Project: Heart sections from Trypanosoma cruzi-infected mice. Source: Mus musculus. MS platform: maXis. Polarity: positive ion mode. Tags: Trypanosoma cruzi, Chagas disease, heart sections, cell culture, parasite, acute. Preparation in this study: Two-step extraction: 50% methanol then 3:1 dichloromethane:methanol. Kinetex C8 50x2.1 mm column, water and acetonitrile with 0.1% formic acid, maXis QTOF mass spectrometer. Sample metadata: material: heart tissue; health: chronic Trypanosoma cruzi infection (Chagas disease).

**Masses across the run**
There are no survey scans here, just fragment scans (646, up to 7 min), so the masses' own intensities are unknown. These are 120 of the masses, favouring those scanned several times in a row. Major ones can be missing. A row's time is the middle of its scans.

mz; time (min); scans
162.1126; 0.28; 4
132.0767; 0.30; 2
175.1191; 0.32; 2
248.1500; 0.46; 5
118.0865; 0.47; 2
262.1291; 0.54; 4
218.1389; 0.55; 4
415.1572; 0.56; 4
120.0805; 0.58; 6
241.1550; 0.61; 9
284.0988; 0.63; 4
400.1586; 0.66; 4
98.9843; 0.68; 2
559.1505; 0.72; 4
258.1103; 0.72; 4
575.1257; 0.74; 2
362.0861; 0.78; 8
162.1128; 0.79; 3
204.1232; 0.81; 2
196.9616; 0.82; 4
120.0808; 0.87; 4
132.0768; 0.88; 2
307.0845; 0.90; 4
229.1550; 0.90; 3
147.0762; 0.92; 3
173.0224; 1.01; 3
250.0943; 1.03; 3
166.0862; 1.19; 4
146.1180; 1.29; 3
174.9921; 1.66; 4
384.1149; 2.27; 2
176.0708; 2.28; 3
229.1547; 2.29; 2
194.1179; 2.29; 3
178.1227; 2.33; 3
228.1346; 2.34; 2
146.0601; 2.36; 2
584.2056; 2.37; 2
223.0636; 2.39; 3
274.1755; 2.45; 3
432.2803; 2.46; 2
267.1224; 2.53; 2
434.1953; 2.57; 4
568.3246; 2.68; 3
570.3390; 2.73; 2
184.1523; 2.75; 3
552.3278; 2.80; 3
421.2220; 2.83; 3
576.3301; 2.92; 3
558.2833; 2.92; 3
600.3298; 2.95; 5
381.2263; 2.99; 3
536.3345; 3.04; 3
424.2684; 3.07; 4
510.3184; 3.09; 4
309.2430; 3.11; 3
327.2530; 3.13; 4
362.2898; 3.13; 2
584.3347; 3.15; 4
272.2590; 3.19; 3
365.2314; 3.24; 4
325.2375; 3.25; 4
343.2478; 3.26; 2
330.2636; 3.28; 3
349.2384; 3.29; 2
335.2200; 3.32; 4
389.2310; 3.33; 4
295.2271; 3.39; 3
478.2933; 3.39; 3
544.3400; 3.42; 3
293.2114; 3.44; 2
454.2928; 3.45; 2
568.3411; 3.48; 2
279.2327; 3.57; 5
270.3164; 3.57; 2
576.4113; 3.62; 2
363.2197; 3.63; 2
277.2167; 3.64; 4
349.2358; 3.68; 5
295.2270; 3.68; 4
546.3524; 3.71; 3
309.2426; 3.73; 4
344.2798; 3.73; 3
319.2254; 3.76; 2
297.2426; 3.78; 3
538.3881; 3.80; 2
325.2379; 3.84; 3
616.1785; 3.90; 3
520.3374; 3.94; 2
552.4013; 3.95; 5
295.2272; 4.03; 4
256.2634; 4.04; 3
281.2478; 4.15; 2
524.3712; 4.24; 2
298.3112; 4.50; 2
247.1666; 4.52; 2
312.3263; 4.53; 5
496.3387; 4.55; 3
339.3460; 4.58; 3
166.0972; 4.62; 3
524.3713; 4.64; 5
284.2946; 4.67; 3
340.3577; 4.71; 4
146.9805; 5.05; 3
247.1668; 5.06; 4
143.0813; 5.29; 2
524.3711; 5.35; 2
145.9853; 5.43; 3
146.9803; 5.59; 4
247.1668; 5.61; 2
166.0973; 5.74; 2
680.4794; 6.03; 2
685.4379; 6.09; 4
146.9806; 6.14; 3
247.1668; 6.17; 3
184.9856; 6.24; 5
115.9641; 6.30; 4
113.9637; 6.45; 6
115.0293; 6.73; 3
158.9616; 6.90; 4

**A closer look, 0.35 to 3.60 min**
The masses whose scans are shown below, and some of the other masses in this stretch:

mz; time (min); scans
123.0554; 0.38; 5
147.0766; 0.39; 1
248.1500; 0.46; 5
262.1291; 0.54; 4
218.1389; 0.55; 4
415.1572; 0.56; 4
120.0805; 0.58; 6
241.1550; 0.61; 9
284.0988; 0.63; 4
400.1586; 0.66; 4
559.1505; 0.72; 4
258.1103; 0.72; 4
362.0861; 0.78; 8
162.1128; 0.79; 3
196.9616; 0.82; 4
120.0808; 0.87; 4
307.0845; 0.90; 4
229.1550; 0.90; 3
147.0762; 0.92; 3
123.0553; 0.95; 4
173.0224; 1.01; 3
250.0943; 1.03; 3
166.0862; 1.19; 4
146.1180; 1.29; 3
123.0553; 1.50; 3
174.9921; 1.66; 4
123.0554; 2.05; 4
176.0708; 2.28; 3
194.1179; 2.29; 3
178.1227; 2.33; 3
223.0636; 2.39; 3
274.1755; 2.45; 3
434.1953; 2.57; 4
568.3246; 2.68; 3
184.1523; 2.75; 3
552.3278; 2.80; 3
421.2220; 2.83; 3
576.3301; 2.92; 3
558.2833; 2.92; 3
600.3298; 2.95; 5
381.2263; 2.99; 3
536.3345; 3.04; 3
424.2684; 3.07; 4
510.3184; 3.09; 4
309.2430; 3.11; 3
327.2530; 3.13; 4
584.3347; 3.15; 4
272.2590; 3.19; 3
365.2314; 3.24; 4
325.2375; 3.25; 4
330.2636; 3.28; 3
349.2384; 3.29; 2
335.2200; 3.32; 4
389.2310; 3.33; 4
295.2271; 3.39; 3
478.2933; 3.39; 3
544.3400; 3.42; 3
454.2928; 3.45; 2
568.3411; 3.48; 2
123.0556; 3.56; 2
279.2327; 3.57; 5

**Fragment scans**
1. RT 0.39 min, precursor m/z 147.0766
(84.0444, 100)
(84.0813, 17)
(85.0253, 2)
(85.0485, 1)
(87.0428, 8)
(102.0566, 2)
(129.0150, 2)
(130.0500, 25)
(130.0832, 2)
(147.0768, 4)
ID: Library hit: Glutamine; C5H10N2O3; [M+H]+; N=C(O)CCC(N)C(=O)O. Isomers are not excluded. Class: Organic acids and derivatives > Carboxylic acids and derivatives.

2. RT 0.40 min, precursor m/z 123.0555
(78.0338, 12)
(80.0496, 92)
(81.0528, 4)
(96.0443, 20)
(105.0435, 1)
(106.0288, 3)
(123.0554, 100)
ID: The ion is C6H7N2O+. Likely class: Pyridines and derivatives.

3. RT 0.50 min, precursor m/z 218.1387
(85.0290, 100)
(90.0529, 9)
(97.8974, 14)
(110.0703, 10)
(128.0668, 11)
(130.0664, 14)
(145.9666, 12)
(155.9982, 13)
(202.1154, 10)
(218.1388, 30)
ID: The ion is C10H20NO4+.

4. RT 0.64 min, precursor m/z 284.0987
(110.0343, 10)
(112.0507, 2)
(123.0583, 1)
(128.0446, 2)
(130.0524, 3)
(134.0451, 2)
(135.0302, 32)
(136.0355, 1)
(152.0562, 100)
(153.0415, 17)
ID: Ion C10H14N5O5+, likely [M+H]+ of C10H13N5O5; structure open. Likely class: Purine nucleosides.
Ranked candidates for C10H13N5O5 [M+H]+:
  43% Guanosine, Nc1nc2c(ncn2C2OC(CO)C(O)C2O)c(=O)[nH]1
  57% not listed

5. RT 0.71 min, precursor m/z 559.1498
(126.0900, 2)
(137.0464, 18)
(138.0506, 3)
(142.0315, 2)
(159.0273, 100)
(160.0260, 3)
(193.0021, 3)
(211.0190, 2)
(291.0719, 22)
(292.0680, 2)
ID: The ion is C20H24N8NaO10+.

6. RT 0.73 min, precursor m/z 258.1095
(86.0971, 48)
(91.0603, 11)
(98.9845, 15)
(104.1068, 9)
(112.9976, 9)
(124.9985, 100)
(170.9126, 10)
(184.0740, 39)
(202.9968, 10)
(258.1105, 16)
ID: The ion is C8H21NO6P+.

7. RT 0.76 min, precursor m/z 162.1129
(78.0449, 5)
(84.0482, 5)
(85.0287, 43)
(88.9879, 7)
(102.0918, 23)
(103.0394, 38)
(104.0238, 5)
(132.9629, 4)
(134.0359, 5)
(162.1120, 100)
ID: The ion is C7H16NO3+. Likely class: Organonitrogen compounds.

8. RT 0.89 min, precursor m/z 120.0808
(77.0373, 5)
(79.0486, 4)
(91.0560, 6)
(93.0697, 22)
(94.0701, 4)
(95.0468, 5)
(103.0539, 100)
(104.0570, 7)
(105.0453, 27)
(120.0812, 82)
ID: The ion is C8H10N+.

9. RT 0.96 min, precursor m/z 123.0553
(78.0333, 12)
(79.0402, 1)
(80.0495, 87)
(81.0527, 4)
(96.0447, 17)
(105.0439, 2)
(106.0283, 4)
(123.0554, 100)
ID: The ion is C6H7N2O+.

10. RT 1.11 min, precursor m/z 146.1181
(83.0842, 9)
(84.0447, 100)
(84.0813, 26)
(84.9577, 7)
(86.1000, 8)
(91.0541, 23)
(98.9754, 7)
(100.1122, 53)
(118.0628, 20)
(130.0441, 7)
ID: The ion is C7H16NO2+. Likely class: Carboxylic acids and derivatives.

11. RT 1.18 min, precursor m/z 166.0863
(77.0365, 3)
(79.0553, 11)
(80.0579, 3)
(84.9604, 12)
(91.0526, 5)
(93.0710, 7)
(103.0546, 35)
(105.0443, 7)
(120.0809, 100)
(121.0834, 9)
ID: Formula C9H11NO2, ion [M+H]+. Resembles Phenylalanine (NC(Cc1ccccc1)C(=O)O) but not peak for peak; possibly an isomer. Compound class: Organic acids and derivatives > Carboxylic acids and derivatives.

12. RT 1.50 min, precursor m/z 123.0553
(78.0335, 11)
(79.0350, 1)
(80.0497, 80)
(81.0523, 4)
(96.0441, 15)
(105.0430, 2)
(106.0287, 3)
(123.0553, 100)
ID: C6H6N2O, seen as [M+H]+; assigned to Nicotinamide, NC(=O)c1cccnc1.
Ranked candidates for C6H6N2O [M+H]+:
  91% Nicotinamide, NC(=O)c1cccnc1
  9% not listed

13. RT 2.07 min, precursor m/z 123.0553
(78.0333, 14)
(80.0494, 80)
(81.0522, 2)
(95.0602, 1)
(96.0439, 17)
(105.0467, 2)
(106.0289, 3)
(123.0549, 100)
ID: C6H6N2O, seen as [M+H]+; assigned to Nicotinamide, NC(=O)c1cccnc1. Likely class: Pyridines and derivatives.
Ranked candidates for C6H6N2O [M+H]+:
  91% Nicotinamide, NC(=O)c1cccnc1
  9% not listed

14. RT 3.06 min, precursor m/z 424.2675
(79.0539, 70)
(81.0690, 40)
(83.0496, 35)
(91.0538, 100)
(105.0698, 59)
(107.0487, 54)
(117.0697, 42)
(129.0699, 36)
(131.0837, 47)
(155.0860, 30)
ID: Best ion formula, uncertain: C23H38NO6+. This scan alone may not settle the call.

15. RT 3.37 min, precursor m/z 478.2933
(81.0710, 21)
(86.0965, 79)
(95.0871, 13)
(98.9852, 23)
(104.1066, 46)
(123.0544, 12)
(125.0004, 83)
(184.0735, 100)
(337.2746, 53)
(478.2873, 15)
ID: The ion is C23H45NO7P+. Likely class: Glycerophospholipids.

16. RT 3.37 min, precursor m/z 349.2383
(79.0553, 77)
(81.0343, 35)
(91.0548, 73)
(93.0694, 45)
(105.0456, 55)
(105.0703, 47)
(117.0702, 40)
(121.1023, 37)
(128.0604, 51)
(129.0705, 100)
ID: The ion is C21H33O4+.

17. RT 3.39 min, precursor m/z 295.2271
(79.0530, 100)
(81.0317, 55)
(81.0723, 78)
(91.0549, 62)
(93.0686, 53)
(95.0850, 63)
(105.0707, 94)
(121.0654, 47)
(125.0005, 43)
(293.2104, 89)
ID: The ion is C18H31O3+.

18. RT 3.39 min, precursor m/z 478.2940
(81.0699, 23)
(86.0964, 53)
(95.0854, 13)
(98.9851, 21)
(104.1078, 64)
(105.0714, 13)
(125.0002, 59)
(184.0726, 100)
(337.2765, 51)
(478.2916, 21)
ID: The ion is C23H45NO7P+. Likely class: Glycerophospholipids.

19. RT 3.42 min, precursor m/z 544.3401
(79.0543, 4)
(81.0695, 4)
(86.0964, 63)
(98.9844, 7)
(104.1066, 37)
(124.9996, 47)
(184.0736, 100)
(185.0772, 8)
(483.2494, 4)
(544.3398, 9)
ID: lysophosphatidylcholine; LPC 20:4; C28H50NO7P; [M+H]+.

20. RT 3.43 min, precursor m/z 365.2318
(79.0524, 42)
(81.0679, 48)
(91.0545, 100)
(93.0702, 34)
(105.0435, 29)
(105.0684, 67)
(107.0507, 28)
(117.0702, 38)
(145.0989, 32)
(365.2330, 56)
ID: The ion is C21H33O5+.

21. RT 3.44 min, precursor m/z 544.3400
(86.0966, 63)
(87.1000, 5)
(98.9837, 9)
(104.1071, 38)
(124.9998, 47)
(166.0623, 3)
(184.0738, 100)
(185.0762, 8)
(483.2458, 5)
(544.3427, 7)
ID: Fragments are those of a lysophosphatidylcholine. Mass fits LPC 20:4, C28H50NO7P, as [M+H]+.

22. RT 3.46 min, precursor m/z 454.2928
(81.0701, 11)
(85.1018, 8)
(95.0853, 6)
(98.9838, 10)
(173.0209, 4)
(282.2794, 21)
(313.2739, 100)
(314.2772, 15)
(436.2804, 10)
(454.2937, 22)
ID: [M+H]+ of LPE 16:0, C21H44NO7P (rule-based lipid annotation). Branching and the place of the chain on the backbone are not determined.

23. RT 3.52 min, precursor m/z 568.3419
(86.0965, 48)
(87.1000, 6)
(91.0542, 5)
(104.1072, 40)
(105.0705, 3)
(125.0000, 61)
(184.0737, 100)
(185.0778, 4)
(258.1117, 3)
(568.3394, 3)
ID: lysophosphatidylcholine; LPC 22:6; C30H50NO7P; [M+H]+. The chain is known only by its carbons and double bonds.

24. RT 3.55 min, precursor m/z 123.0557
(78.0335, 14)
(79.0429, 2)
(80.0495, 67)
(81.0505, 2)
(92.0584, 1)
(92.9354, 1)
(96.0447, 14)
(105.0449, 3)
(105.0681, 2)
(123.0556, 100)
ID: C6H6N2O, seen as [M+H]+; assigned to Nicotinamide, NC(=O)c1cccnc1. Likely class: Pyridines and derivatives.
Ranked candidates for C6H6N2O [M+H]+:
  91% Nicotinamide, NC(=O)c1cccnc1
  9% not listed

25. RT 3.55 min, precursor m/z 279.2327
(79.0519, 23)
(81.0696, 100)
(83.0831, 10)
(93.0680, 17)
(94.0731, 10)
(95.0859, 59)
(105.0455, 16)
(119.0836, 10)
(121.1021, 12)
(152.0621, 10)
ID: The ion is C18H31O2+.

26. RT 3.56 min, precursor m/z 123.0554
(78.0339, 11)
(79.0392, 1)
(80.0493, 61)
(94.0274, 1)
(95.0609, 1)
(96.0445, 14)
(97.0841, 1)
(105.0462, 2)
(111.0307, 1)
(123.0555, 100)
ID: C6H6N2O, seen as [M+H]+; assigned to Nicotinamide, NC(=O)c1cccnc1. Likely class: Pyridines and derivatives.
Ranked candidates for C6H6N2O [M+H]+:
  91% Nicotinamide, NC(=O)c1cccnc1
  9% not listed

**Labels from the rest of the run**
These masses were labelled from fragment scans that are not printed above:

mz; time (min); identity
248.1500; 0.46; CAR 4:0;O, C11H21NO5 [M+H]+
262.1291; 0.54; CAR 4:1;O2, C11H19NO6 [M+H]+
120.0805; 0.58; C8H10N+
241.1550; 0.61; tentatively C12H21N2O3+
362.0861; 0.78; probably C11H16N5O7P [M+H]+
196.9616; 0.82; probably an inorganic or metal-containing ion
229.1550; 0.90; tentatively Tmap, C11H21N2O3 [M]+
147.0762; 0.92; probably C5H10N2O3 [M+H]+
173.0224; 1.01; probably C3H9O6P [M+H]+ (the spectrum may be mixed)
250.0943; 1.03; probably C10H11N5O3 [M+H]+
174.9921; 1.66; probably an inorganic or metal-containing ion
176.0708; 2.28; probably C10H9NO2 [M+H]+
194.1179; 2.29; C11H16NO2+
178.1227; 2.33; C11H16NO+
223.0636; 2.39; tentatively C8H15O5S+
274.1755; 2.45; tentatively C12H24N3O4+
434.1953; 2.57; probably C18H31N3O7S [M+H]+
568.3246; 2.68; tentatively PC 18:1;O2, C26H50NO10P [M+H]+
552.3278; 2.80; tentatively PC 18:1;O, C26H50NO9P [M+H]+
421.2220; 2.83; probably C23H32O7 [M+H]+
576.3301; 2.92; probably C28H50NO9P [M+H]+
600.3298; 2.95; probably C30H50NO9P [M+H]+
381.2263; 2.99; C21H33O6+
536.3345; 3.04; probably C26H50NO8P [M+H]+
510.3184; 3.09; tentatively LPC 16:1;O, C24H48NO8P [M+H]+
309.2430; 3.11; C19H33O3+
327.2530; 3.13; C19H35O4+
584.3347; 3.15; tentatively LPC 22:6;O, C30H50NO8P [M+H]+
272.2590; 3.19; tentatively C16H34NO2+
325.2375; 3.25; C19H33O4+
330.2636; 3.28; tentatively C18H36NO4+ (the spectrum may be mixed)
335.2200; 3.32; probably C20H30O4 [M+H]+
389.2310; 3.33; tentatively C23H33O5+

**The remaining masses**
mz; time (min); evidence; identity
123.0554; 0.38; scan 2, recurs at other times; C6H7N2O+ (perhaps background, or a peak's tail)
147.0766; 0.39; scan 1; putatively Glutamine, C5H10N2O3 [M+H]+
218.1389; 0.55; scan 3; C10H20NO4+
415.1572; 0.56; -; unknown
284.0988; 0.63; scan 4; probably C10H13N5O5 [M+H]+
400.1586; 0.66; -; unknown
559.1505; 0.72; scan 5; C20H24N8NaO10+
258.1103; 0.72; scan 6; C8H21NO6P+
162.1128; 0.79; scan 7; C7H16NO3+
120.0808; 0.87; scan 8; C8H10N+
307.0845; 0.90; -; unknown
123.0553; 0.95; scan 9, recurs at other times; C6H7N2O+ (perhaps background, or a peak's tail)
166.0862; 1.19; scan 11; tentatively Phenylalanine or an isomer, C9H11NO2 [M+H]+
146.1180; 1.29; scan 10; C7H16NO2+
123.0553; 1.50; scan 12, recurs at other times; Nicotinamide, C6H6N2O [M+H]+ (perhaps background, or a peak's tail)
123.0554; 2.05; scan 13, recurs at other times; Nicotinamide, C6H6N2O [M+H]+ (perhaps background, or a peak's tail)
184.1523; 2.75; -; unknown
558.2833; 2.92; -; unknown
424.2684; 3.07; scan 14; tentatively C23H38NO6+
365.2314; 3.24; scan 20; C21H33O5+
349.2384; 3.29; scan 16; C21H33O4+
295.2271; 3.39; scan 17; C18H31O3+
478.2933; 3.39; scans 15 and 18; C23H45NO7P+
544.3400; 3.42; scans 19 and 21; LPC 20:4, C28H50NO7P [M+H]+
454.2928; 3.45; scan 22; LPE 16:0, C21H44NO7P [M+H]+
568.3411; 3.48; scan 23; LPC 22:6, C30H50NO7P [M+H]+
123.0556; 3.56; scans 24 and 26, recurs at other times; Nicotinamide, C6H6N2O [M+H]+ (perhaps background, or a peak's tail)
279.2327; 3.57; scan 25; C18H31O2+